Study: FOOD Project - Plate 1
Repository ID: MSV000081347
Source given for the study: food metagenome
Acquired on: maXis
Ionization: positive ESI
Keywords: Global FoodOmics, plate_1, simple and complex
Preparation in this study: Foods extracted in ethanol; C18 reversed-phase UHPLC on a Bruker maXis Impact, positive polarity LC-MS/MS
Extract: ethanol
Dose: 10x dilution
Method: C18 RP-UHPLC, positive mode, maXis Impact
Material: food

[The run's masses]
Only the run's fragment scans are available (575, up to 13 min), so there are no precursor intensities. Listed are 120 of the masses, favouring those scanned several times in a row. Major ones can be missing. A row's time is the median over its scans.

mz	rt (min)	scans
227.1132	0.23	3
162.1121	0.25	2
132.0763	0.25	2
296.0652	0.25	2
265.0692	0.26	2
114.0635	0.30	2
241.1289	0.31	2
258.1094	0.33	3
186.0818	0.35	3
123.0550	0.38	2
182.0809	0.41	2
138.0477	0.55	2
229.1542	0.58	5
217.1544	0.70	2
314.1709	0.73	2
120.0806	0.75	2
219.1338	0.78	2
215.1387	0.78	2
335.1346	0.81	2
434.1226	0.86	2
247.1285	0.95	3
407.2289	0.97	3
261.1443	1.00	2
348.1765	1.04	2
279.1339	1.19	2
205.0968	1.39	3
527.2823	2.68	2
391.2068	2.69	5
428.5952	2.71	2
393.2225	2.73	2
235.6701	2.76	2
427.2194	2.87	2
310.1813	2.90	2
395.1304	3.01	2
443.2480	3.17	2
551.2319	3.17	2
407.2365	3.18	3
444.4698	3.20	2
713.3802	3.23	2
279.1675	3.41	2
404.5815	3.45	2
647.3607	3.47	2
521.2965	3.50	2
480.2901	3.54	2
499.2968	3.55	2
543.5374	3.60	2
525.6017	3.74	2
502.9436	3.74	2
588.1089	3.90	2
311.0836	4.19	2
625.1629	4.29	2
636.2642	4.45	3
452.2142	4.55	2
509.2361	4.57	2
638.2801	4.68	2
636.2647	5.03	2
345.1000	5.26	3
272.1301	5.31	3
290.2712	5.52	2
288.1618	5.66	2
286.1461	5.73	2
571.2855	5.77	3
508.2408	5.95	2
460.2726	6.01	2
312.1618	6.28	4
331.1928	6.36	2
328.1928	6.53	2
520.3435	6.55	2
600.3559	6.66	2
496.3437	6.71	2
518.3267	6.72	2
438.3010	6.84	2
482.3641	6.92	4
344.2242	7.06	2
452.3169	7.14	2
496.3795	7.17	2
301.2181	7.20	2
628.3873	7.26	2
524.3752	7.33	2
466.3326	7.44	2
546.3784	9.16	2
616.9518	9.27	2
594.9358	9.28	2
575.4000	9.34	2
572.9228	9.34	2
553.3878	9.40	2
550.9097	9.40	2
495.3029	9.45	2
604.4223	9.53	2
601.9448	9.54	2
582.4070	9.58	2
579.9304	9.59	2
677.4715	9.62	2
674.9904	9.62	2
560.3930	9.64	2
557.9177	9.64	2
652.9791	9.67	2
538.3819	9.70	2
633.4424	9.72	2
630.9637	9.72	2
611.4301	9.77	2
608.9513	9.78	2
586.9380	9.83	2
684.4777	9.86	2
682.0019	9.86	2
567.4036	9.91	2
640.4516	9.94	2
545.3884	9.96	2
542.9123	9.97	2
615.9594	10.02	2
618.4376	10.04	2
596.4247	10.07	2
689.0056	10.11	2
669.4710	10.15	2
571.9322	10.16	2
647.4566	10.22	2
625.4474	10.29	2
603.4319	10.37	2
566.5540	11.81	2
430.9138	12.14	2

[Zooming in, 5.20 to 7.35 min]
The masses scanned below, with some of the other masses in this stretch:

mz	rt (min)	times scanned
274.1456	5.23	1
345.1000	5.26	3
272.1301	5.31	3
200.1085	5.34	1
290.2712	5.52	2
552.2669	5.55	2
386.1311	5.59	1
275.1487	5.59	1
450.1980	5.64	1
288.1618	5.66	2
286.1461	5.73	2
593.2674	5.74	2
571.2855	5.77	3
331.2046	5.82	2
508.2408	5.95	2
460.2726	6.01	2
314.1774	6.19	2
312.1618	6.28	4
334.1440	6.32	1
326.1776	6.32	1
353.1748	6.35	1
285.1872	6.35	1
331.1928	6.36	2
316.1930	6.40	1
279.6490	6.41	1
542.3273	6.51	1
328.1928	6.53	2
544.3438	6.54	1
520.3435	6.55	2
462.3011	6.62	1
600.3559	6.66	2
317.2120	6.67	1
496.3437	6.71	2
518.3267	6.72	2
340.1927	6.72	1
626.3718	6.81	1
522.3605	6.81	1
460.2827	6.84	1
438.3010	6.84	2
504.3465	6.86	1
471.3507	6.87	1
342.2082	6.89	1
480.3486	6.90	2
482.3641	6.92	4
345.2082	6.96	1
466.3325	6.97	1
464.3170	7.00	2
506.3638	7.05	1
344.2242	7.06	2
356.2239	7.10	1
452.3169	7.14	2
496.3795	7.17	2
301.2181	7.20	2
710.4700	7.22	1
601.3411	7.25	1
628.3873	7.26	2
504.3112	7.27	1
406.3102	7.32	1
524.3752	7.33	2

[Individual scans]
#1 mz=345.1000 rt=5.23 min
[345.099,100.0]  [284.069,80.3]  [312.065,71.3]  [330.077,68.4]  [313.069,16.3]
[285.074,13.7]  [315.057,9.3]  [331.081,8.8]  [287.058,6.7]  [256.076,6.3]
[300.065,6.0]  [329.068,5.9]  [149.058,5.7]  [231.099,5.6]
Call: Likely formula C18H16O7 ([M+H]+, ion C18H17O7+). Confidence 0.99. Likely class: Flavonoids.
Peak formulas, by exact mass:
- 287.058 C15H11O6+ (loss of C3H6O)
- 329.068 C17H13O7+ (loss of CH4)
- 345.099 C18H17O7+ precursor
Candidates for C18H16O7 [M+H]+, with the chance of each:
- Cirsilineol, COc1cc(-c2cc(=O)c3c(O)c(OC)c(OC)cc3o2)ccc1O (50%)
- Eupatorin, COc1ccc(-c2cc(=O)c3c(O)c(OC)c(OC)cc3o2)cc1O (31%)
- something else (19%)

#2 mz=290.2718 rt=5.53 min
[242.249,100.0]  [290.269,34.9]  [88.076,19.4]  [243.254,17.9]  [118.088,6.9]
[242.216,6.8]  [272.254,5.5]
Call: Ion formula probably C16H36NO3+. Confidence 0.50.
Peak formulas, by exact mass:
- 88.076 C4H10NO+
- 118.088 C5H12NO2+
- 242.249 C15H32NO+ (loss of CH4O2)
- 290.269 C16H36NO3+ precursor
Candidates for C16H36NO3 [M]+, with the chance of each:
- dodecyl-hydroxy-bis(2-hydroxyethyl)azanium, CCCCCCCCCCCC[N+](O)(CCO)CCO (43%)
- something else (57%)

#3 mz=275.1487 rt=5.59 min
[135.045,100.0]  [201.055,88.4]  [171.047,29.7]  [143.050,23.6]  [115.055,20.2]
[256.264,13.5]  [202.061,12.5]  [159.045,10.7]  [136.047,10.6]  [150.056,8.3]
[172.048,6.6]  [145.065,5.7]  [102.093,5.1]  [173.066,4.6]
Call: Low-mass fragments fit 115.055 C9H7+, 102.093 C5H12NO+. No formula scored well. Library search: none.

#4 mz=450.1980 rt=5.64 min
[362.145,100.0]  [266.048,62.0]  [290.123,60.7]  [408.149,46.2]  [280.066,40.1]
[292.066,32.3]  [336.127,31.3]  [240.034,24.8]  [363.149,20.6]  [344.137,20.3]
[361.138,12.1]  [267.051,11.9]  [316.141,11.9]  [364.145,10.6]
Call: Ion formula probably C23H32NO6S+. Confidence 0.75.
Peak formulas, by exact mass:
- 240.034 C10H10NO4S+
- 266.048 C12H12NO4S+
- 280.066 C13H14NO4S+
- 290.123 C16H20NO2S+
- 292.066 C14H14NO4S+
- 362.145 C19H24NO4S+ (loss of C4H8O2)
- 408.149 C20H26NO6S+ (loss of C3H6)

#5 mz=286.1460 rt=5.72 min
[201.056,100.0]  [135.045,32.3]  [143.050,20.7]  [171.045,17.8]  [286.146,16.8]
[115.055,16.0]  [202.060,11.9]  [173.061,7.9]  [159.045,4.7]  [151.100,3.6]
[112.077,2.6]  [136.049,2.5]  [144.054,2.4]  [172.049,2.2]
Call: Piperine, C17H19NO3, [M+H]+, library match (level 2). SMILES O=C(C=CC=Cc1ccc2c(c1)OCO2)N1CCCCC1. Belongs to Alkaloids and derivatives.
Peak formulas, by exact mass:
- 112.077 C6H10NO+ (piece *C(=O)N1CCCCC1)
- 115.055 C9H7+
- 135.045 C8H7O2+
- 143.050 C10H7O+
- 159.045 C10H7O2+
- 171.045 C11H7O2+
- 173.061 C11H9O2+ (piece *C=CC=Cc1ccc2c(c1)OCO2)
- 201.056 C12H9O3+ (piece *C(=O)C=CC=Cc1ccc2c(c1)OCO2)
- 286.146 C17H20NO3+ precursor

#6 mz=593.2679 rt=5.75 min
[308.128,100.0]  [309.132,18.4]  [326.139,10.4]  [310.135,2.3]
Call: Comes out with scan 5, and the two masses fit one molecule, C17H19NO3, as [M+H]+ there and [2M+Na]+ here. So this ion is probably C34H38N2NaO6+.

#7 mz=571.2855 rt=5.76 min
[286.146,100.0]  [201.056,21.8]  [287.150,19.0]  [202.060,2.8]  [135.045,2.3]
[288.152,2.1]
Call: Appears at about the same time as scan 5, and the two masses fit one molecule, C17H19NO3, as [M+H]+ there and [2M+H]+ here. That would make the ion C34H39N2O6+.
Peak formulas, by exact mass:
- 201.056 C12H9O3+
- 286.146 C17H20NO3+

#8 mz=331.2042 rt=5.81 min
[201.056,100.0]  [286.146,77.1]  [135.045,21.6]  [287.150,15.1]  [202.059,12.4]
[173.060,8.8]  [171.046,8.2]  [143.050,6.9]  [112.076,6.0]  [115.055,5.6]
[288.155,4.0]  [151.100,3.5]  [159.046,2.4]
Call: Likely formula C19H26N2O3 ([M+H]+, ion C19H27N2O3+). Confidence 0.99. Likely class: Benzodioxoles.
Peak formulas, by exact mass:
- 112.076 C6H10NO+
- 115.055 C9H7+
- 135.045 C8H7O2+
- 143.050 C10H7O+
- 171.046 C11H7O2+
- 173.060 C11H9O2+
- 201.056 C12H9O3+
- 286.146 C17H20NO3+ (loss of C2H7N)

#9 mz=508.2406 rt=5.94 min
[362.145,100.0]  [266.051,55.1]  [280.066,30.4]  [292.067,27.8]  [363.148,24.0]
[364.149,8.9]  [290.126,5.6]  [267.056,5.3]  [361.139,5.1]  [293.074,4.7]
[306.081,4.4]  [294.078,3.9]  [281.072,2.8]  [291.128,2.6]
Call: Formula candidates: C26H38NO7S+ 0.30. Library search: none.

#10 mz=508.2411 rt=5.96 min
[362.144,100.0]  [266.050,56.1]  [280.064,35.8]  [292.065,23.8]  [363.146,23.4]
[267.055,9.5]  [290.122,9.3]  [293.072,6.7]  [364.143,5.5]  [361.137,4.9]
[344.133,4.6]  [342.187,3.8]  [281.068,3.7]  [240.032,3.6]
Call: Formula candidates: C26H38NO7S+ 0.14. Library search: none.

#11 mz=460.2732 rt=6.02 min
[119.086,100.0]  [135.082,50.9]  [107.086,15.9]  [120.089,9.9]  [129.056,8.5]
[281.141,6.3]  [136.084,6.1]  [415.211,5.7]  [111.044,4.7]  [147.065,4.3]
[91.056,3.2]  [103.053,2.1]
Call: Low-mass fragments fit 135.082 C9H11O+, 119.086 C9H11+, 107.086 C8H11+. No formula scored well. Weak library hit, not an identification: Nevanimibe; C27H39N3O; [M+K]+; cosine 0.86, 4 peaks.

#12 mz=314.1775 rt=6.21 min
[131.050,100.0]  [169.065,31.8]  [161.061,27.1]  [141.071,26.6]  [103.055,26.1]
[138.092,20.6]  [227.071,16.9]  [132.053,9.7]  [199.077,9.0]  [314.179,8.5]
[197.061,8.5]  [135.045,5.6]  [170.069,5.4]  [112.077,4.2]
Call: The ion is C19H24NO3+. Confidence 1.00. Likely class: Benzodioxoles.
Peak formulas, by exact mass:
- 103.055 C8H7+
- 112.077 C6H10NO+
- 131.050 C9H7O+
- 135.045 C8H7O2+
- 138.092 C8H12NO+
- 141.071 C11H9+
- 161.061 C10H9O2+
- 169.065 C12H9O+
- 197.061 C13H9O2+
- 199.077 C13H11O2+
- 227.071 C14H11O3+ (loss of C5H13N)
- 314.179 C19H24NO3+ precursor

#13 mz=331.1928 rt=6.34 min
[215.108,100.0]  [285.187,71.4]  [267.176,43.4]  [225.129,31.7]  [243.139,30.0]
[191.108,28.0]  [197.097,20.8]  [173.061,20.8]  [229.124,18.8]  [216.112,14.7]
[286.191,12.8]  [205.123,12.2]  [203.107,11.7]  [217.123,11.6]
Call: Neutral formula C20H26O4 ([M+H]+); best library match carnosol, SMILES CC(C)c1cc2c(c(O)c1O)C13CCCC(C)(C)C1CC2OC3=O. Compound class: Prenol lipids.
Peak formulas, by exact mass:
- 173.061 C11H9O2+
- 191.108 C12H15O2+
- 197.097 C14H13O+
- 203.107 C13H15O2+
- 205.123 C13H17O2+
- 215.108 C14H15O2+
- 217.123 C14H17O2+
- 225.129 C16H17O+
- 229.124 C15H17O2+
- 243.139 C16H19O2+ (loss of C4H8O2)
- 267.176 C19H23O+ (loss of CH2O2 + H2O)
- 285.187 C19H25O2+ (loss of CH2O2)

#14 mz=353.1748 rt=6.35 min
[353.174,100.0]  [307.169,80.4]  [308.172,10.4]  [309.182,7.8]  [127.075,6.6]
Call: Appears at about the same time as scan 13, and together they fit one molecule, C20H26O4, as [M+H]+ there and [M+Na]+ here. That would make the ion C20H26NaO4+.
Peak formulas, by exact mass:
- 307.169 C19H24NaO2+ (loss of CH2O2)
- 309.182 C19H26NaO2+ (loss of CO2)
- 353.174 C20H26NaO4+ precursor

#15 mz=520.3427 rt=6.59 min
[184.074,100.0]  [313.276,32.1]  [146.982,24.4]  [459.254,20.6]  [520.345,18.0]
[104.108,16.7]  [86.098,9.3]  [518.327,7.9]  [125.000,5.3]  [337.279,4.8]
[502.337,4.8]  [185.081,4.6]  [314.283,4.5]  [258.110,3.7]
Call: Tentatively the lipid LPC 18:2 (C26H50NO7P, [M+H]+). Confidence 0.54.
Peak formulas, by exact mass:
- 86.098 C5H12N+
- 104.108 C5H14NO+
- 125.000 C2H6O4P+
- 184.074 C5H15NO4P+
- 185.081 C9H13O4+
- 313.276 C19H37O3+
- 520.345 C26H51NO7P+ precursor

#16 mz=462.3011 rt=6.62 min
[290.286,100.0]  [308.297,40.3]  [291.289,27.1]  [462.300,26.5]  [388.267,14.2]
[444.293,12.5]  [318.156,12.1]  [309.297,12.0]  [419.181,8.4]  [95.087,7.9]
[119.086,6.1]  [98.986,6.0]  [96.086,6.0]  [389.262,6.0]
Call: Probably LPE O-18:3, C23H44NO6P, as [M+H]+. Confidence 0.87.
Peak formulas, by exact mass:
- 95.087 C7H11+
- 98.986 H4O4P+
- 119.086 C9H11+
- 290.286 C20H36N+
- 308.297 C20H38NO+
- 444.293 C23H43NO5P+ (loss of H2O)
- 462.300 C23H45NO6P+ precursor

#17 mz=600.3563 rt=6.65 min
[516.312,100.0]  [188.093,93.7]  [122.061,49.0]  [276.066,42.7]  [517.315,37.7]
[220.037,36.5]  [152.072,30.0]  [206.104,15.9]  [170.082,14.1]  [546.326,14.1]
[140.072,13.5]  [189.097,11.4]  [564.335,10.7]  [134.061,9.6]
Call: Losses from the precursor: 2 H2O to 564.335, 3 H2O to 546.326. Formula candidates: C34H50NO8+ 0.16. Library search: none.

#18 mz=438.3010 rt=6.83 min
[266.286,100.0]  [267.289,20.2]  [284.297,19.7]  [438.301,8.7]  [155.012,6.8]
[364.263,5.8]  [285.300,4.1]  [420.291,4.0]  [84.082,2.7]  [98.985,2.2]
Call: Lipid LPE O-16:1 (C21H44NO6P, [M+H]+), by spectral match. Class: ether lysophosphatidylethanolamine.
Peak formulas, by exact mass:
- 84.082 C5H10N+
- 98.985 H4O4P+
- 155.012 C3H8O5P+
- 266.286 C18H36N+
- 284.297 C18H38NO+
- 420.291 C21H43NO5P+ (loss of H2O)
- 438.301 C21H45NO6P+ precursor

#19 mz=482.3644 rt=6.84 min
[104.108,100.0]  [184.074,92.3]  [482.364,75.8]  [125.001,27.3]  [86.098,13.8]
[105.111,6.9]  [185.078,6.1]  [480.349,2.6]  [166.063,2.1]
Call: Probably LPC O-16:0, C24H52NO6P, as [M+H]+. Confidence 0.75.
Peak formulas, by exact mass:
- 86.098 C5H12N+
- 104.108 C5H14NO+
- 125.001 C2H6O4P+
- 184.074 C5H15NO4P+
- 482.364 C24H53NO6P+ precursor

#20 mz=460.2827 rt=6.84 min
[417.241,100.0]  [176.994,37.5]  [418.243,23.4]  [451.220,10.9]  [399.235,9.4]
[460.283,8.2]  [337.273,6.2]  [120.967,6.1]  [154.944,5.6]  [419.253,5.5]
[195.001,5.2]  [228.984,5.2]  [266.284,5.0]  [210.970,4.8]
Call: Elutes with scan 18, and together they fit one molecule, C21H44NO6P, as [M+H]+ there and [M+Na]+ here. Tentatively the lipid LPE O-16:1 (C21H44NO6P, [M+Na]+). Confidence 0.53.
Peak formulas, by exact mass:
- 176.994 C3H7NaO5P+
- 266.284 C18H36N+
- 337.273 C19H38NaO3+
- 417.241 C19H39NaO6P+ (loss of C2H5N)
- 419.253 C19H41NaO6P+ (loss of C2H3N)
- 460.283 C21H44NNaO6P+ precursor

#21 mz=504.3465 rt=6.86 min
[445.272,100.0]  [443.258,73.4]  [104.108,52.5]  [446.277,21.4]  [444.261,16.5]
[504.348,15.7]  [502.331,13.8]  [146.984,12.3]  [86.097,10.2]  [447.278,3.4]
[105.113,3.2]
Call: Elutes with scan 19, and the two masses fit one molecule, C24H52NO6P, as [M+H]+ there and [M+Na]+ here. Tentatively the lipid LPC O-16:0 (C24H52NO6P, [M+Na]+). Confidence 0.62.
Peak formulas, by exact mass:
- 86.097 C5H12N+
- 104.108 C5H14NO+
- 146.984 C2H5NaO4P+
- 445.272 C21H43NaO6P+ (loss of C3H9N)
- 504.348 C24H52NNaO6P+ precursor

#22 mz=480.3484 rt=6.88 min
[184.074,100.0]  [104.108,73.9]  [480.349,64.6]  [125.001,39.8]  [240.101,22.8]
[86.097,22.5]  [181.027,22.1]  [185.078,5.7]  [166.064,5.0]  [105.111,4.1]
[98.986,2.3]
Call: The ion is C24H51NO6P+. Confidence 1.00. Likely class: Glycerophospholipids.
Peak formulas, by exact mass:
- 86.097 C5H12N+
- 104.108 C5H14NO+
- 125.001 C2H6O4P+
- 166.064 C5H13NO3P+
- 181.027 C5H10O5P+
- 184.074 C5H15NO4P+
- 240.101 C8H19NO5P+
- 480.349 C24H51NO6P+ precursor

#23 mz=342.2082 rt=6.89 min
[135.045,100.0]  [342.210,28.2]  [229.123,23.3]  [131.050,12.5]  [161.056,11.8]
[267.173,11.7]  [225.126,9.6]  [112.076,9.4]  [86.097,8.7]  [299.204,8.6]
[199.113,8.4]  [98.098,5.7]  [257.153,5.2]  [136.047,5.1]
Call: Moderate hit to Pipernonaline, O=C(C=CCCCCC=Cc1ccc2c(c1)OCO2)N1CCCCC1; C21H27NO3 as [M+H]+. The formula is firmer than the structure. Belongs to Organoheterocyclic compounds / Benzodioxoles.
Peak formulas, by exact mass:
- 86.097 C5H12N+
- 98.098 C6H12N+
- 112.076 C6H10NO+
- 131.050 C9H7O+
- 135.045 C8H7O2+
- 199.113 C14H15O+
- 229.123 C15H17O2+
- 342.210 C21H28NO3+ precursor

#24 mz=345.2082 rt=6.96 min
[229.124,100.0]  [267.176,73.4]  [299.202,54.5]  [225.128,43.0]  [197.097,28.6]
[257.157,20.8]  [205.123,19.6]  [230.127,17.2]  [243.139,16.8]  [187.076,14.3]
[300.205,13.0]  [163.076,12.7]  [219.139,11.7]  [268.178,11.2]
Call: Level 3: related to the [M+H]+ ion of carnosol, CC(C)c1cc2c(c(O)c1O)C13CCCC(C)(C)C1CC2OC3=O, with +CH2 (+14.0157 Da). So [M+H]+ of C21H28O4. Suggests one more CH2 (methylated form or homolog). The formula is firmer than the structure.
Peak formulas, by exact mass:
- 163.076 C10H11O2+
- 187.076 C12H11O2+
- 197.097 C14H13O+
- 205.123 C13H17O2+
- 219.139 C14H19O2+
- 225.128 C16H17O+
- 229.124 C15H17O2+
- 243.139 C16H19O2+
- 257.157 C17H21O2+ (loss of C4H8O2)
- 267.176 C19H23O+ (loss of C2H6O3)
- 299.202 C20H27O2+ (loss of CH2O2)

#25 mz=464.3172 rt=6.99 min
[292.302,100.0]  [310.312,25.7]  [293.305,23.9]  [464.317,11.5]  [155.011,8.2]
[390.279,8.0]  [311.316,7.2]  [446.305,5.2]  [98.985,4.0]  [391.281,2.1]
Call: Likely formula C23H46NO6P ([M+H]+, ion C23H47NO6P+). Confidence 0.99. Likely class: Glycerophospholipids.
Peak formulas, by exact mass:
- 155.011 C3H8O5P+
- 292.302 C20H38N+
- 310.312 C20H40NO+
- 390.279 C20H41NO4P+ (loss of C3H6O2)
- 446.305 C23H45NO5P+ (loss of H2O)
- 464.317 C23H47NO6P+ precursor
Candidates for C23H46NO6P [M+H]+, with the chance of each:
- CCCCCC=CCC=CCCCCCCCCNCCOP(=O)(O)OCC(O)CO (in silico) (14%)
- something else (86%)

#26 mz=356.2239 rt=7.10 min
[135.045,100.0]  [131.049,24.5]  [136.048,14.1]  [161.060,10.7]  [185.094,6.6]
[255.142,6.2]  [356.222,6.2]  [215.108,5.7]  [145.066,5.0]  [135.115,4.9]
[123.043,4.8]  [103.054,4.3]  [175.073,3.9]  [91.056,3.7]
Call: The ion is C22H30NO3+. Confidence 1.00. Likely class: Benzodioxoles.
Peak formulas, by exact mass:
- 103.054 C8H7+
- 131.049 C9H7O+
- 135.045 C8H7O2+
- 145.066 C10H9O+
- 161.060 C10H9O2+
- 215.108 C14H15O2+
- 356.222 C22H30NO3+ precursor

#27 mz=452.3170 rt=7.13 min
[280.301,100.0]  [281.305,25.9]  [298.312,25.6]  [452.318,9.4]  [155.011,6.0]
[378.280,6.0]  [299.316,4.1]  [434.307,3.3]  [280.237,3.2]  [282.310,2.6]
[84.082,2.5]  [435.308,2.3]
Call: Tentatively the lipid LPE O-17:1 (C22H46NO6P, [M+H]+). Confidence 0.64.
Peak formulas, by exact mass:
- 155.011 C3H8O5P+
- 280.301 C19H38N+
- 298.312 C19H40NO+
- 378.280 C19H41NO4P+ (loss of C3H6O2)
- 452.318 C22H47NO6P+ precursor

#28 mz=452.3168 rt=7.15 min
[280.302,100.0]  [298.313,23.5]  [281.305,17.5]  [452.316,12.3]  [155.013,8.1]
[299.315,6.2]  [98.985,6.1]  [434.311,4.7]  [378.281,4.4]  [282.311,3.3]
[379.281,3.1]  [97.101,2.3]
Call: Tentatively the lipid LPE O-17:1 (C22H46NO6P, [M+H]+). Confidence 0.63.
Peak formulas, by exact mass:
- 98.985 H4O4P+
- 280.302 C19H38N+
- 298.313 C19H40NO+
- 378.281 C19H41NO4P+ (loss of C3H6O2)
- 452.316 C22H47NO6P+ precursor

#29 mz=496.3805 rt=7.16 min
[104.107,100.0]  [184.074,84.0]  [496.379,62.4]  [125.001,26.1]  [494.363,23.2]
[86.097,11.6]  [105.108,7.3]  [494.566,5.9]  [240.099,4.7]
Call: Probably LPC O-17:0, C25H54NO6P, as [M+H]+. Confidence 0.76.
Peak formulas, by exact mass:
- 86.097 C5H12N+
- 104.107 C5H14NO+
- 125.001 C2H6O4P+
- 184.074 C5H15NO4P+
- 240.099 C8H19NO5P+
- 496.379 C25H55NO6P+ precursor

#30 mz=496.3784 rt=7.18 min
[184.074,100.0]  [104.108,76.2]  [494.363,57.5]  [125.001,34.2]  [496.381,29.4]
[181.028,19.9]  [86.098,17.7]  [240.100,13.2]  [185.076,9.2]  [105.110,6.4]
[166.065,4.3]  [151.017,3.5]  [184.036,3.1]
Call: Probably LPC O-17:0, C25H54NO6P, as [M+H]+. Confidence 0.76.
Peak formulas, by exact mass:
- 86.098 C5H12N+
- 104.108 C5H14NO+
- 125.001 C2H6O4P+
- 184.074 C5H15NO4P+
- 240.100 C8H19NO5P+
- 496.381 C25H55NO6P+ precursor

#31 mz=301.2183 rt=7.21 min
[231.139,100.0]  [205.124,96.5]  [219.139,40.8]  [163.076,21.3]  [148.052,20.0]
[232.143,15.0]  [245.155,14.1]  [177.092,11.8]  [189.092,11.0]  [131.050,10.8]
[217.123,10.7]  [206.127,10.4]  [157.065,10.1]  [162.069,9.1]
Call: The ion is C20H29O2+. Confidence 1.00.
Peak formulas, by exact mass:
- 131.050 C9H7O+
- 157.065 C11H9O+
- 163.076 C10H11O2+
- 177.092 C11H13O2+
- 189.092 C12H13O2+
- 205.124 C13H17O2+ (loss of C7H12)
- 217.123 C14H17O2+ (loss of C6H12)
- 219.139 C14H19O2+ (loss of C6H10)
- 231.139 C15H19O2+ (loss of C5H10)
- 245.155 C16H21O2+ (loss of C4H8)
Candidates for C20H28O2 [M+H]+, with the chance of each:
- C=C(C)c1cc2c(c(OC)c1O)C1(C)CCCC(C)(C)C1C2 (9%)
- COc1c(C(C)C)cc2c(c1O)C1=C(CC2)C(C)(C)CCC1 (in silico) (3%)
- something else (88%)

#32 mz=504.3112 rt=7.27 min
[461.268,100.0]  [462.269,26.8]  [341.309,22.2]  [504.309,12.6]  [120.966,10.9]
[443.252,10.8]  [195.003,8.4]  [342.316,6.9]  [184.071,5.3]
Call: Tentatively the lipid LPE 18:0 (C23H48NO7P, [M+Na]+). Confidence 0.65.
Peak formulas, by exact mass:
- 195.003 C3H9NaO6P+
- 341.309 C21H41O3+
- 443.252 C21H41NaO6P+ (loss of C2H7NO)
- 461.268 C21H43NaO7P+ (loss of C2H5N)
- 504.309 C23H48NNaO7P+ precursor

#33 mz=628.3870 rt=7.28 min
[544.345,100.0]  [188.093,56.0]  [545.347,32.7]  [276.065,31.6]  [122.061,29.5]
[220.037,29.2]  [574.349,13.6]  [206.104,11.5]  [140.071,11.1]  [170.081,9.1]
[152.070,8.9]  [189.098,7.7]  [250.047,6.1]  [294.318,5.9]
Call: Formula candidates: C36H54NO8+ 0.10. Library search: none.

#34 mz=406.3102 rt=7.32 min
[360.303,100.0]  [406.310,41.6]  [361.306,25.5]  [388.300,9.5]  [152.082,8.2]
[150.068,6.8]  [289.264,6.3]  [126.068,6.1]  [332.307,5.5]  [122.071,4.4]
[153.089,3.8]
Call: Likely formula C23H39N3O3 ([M+H]+, ion C23H40N3O3+). Confidence 0.92.
Peak formulas, by exact mass:
- 152.082 C7H10N3O+
- 289.264 C19H33N2+
- 332.307 C21H38N3+ (loss of C2H2O3)
- 360.303 C22H38N3O+ (loss of CH2O2)
- 388.300 C23H38N3O2+ (loss of H2O)
- 406.310 C23H40N3O3+ precursor

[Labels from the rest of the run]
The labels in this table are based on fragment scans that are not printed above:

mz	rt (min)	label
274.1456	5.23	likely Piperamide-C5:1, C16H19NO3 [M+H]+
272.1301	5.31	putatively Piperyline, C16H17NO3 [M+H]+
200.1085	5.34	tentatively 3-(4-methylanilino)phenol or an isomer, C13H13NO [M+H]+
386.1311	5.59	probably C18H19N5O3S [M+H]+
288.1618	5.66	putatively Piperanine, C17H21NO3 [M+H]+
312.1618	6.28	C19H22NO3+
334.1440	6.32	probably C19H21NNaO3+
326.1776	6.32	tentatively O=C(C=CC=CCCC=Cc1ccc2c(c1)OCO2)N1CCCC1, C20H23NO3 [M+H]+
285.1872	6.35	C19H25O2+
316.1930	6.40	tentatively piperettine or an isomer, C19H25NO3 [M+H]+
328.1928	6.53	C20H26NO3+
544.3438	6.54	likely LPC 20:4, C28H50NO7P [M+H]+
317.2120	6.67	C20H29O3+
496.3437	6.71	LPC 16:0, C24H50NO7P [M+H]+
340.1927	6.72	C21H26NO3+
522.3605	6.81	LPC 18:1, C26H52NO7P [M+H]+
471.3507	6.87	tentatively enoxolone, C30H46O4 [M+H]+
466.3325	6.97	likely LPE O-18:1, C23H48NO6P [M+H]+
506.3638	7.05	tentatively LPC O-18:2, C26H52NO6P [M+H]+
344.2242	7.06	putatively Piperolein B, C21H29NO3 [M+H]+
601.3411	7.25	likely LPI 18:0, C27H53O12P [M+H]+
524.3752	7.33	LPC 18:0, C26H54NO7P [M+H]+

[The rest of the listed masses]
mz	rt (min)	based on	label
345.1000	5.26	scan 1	probably C18H16O7 [M+H]+
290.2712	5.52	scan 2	tentatively C16H36NO3+
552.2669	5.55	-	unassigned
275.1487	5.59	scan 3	unassigned
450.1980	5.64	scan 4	tentatively C23H32NO6S+
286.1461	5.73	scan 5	putatively Piperine, C17H19NO3 [M+H]+
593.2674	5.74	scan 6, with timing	probably [2M+Na]+ of the molecule that gives 286.1461 (putatively Piperine)
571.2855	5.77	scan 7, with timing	probably [2M+H]+ of the molecule that gives 286.1461 (putatively Piperine)
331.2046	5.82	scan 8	probably C19H26N2O3 [M+H]+
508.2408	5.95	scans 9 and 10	unassigned
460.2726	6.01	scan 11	unassigned
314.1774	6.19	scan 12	C19H24NO3+
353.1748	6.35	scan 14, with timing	probably [M+Na]+ of the molecule that gives 331.1928 (putatively carnosol)
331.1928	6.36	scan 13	putatively carnosol, C20H26O4 [M+H]+
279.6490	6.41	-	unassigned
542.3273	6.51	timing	probably [M+Na]+ of the molecule that gives 520.3435 (tentatively LPC 18:2)
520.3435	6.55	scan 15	tentatively LPC 18:2, C26H50NO7P [M+H]+
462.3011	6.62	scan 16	likely LPE O-18:3, C23H44NO6P [M+H]+
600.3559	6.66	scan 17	unassigned
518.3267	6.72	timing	probably [M+Na]+ of the molecule that gives 496.3437 (LPC 16:0)
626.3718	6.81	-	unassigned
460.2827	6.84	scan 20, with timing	probably [M+Na]+ of the molecule that gives 438.3010 (putatively LPE O-16:1)
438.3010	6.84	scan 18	putatively LPE O-16:1, C21H44NO6P [M+H]+
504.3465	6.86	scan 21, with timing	probably [M+Na]+ of the molecule that gives 482.3641 (likely LPC O-16:0)
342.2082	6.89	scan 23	tentatively Pipernonaline or an isomer, C21H27NO3 [M+H]+
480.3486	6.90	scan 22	C24H51NO6P+
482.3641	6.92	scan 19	likely LPC O-16:0, C24H52NO6P [M+H]+
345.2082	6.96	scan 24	probably C21H28O4 [M+H]+
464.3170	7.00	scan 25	probably C23H46NO6P [M+H]+
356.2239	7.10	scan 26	C22H30NO3+
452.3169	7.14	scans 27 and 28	tentatively LPE O-17:1, C22H46NO6P [M+H]+
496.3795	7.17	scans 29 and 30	likely LPC O-17:0, C25H54NO6P [M+H]+
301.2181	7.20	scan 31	C20H29O2+
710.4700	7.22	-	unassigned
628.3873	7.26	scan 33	unassigned
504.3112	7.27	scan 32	tentatively LPE 18:0, C23H48NO7P [M+Na]+
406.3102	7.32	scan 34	probably C23H39N3O3 [M+H]+

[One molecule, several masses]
- At 5.73 min, 3 masses probably come from one molecule, putatively Piperine (C17H19NO3): 286.1461 [M+H]+, 571.2855 [2M+H]+ and 593.2674 [2M+Na]+.
- At 6.36 min, 2 masses probably come from one molecule, putatively carnosol (C20H26O4): 331.1928 [M+H]+ and 353.1748 [M+Na]+.
- At 6.55 min, 2 masses probably come from one molecule, tentatively LPC 18:2 (C26H50NO7P): 520.3435 [M+H]+ and 542.3273 [M+Na]+.
- At 6.71 min, 2 masses probably come from one molecule, LPC 16:0 (C24H50NO7P): 496.3437 [M+H]+ and 518.3267 [M+Na]+.
- At 6.84 min, 2 masses probably come from one molecule, putatively LPE O-16:1 (C21H44NO6P): 438.3010 [M+H]+ and 460.2827 [M+Na]+.
- At 6.92 min, 2 masses probably come from one molecule, likely LPC O-16:0 (C24H52NO6P): 482.3641 [M+H]+ and 504.3465 [M+Na]+.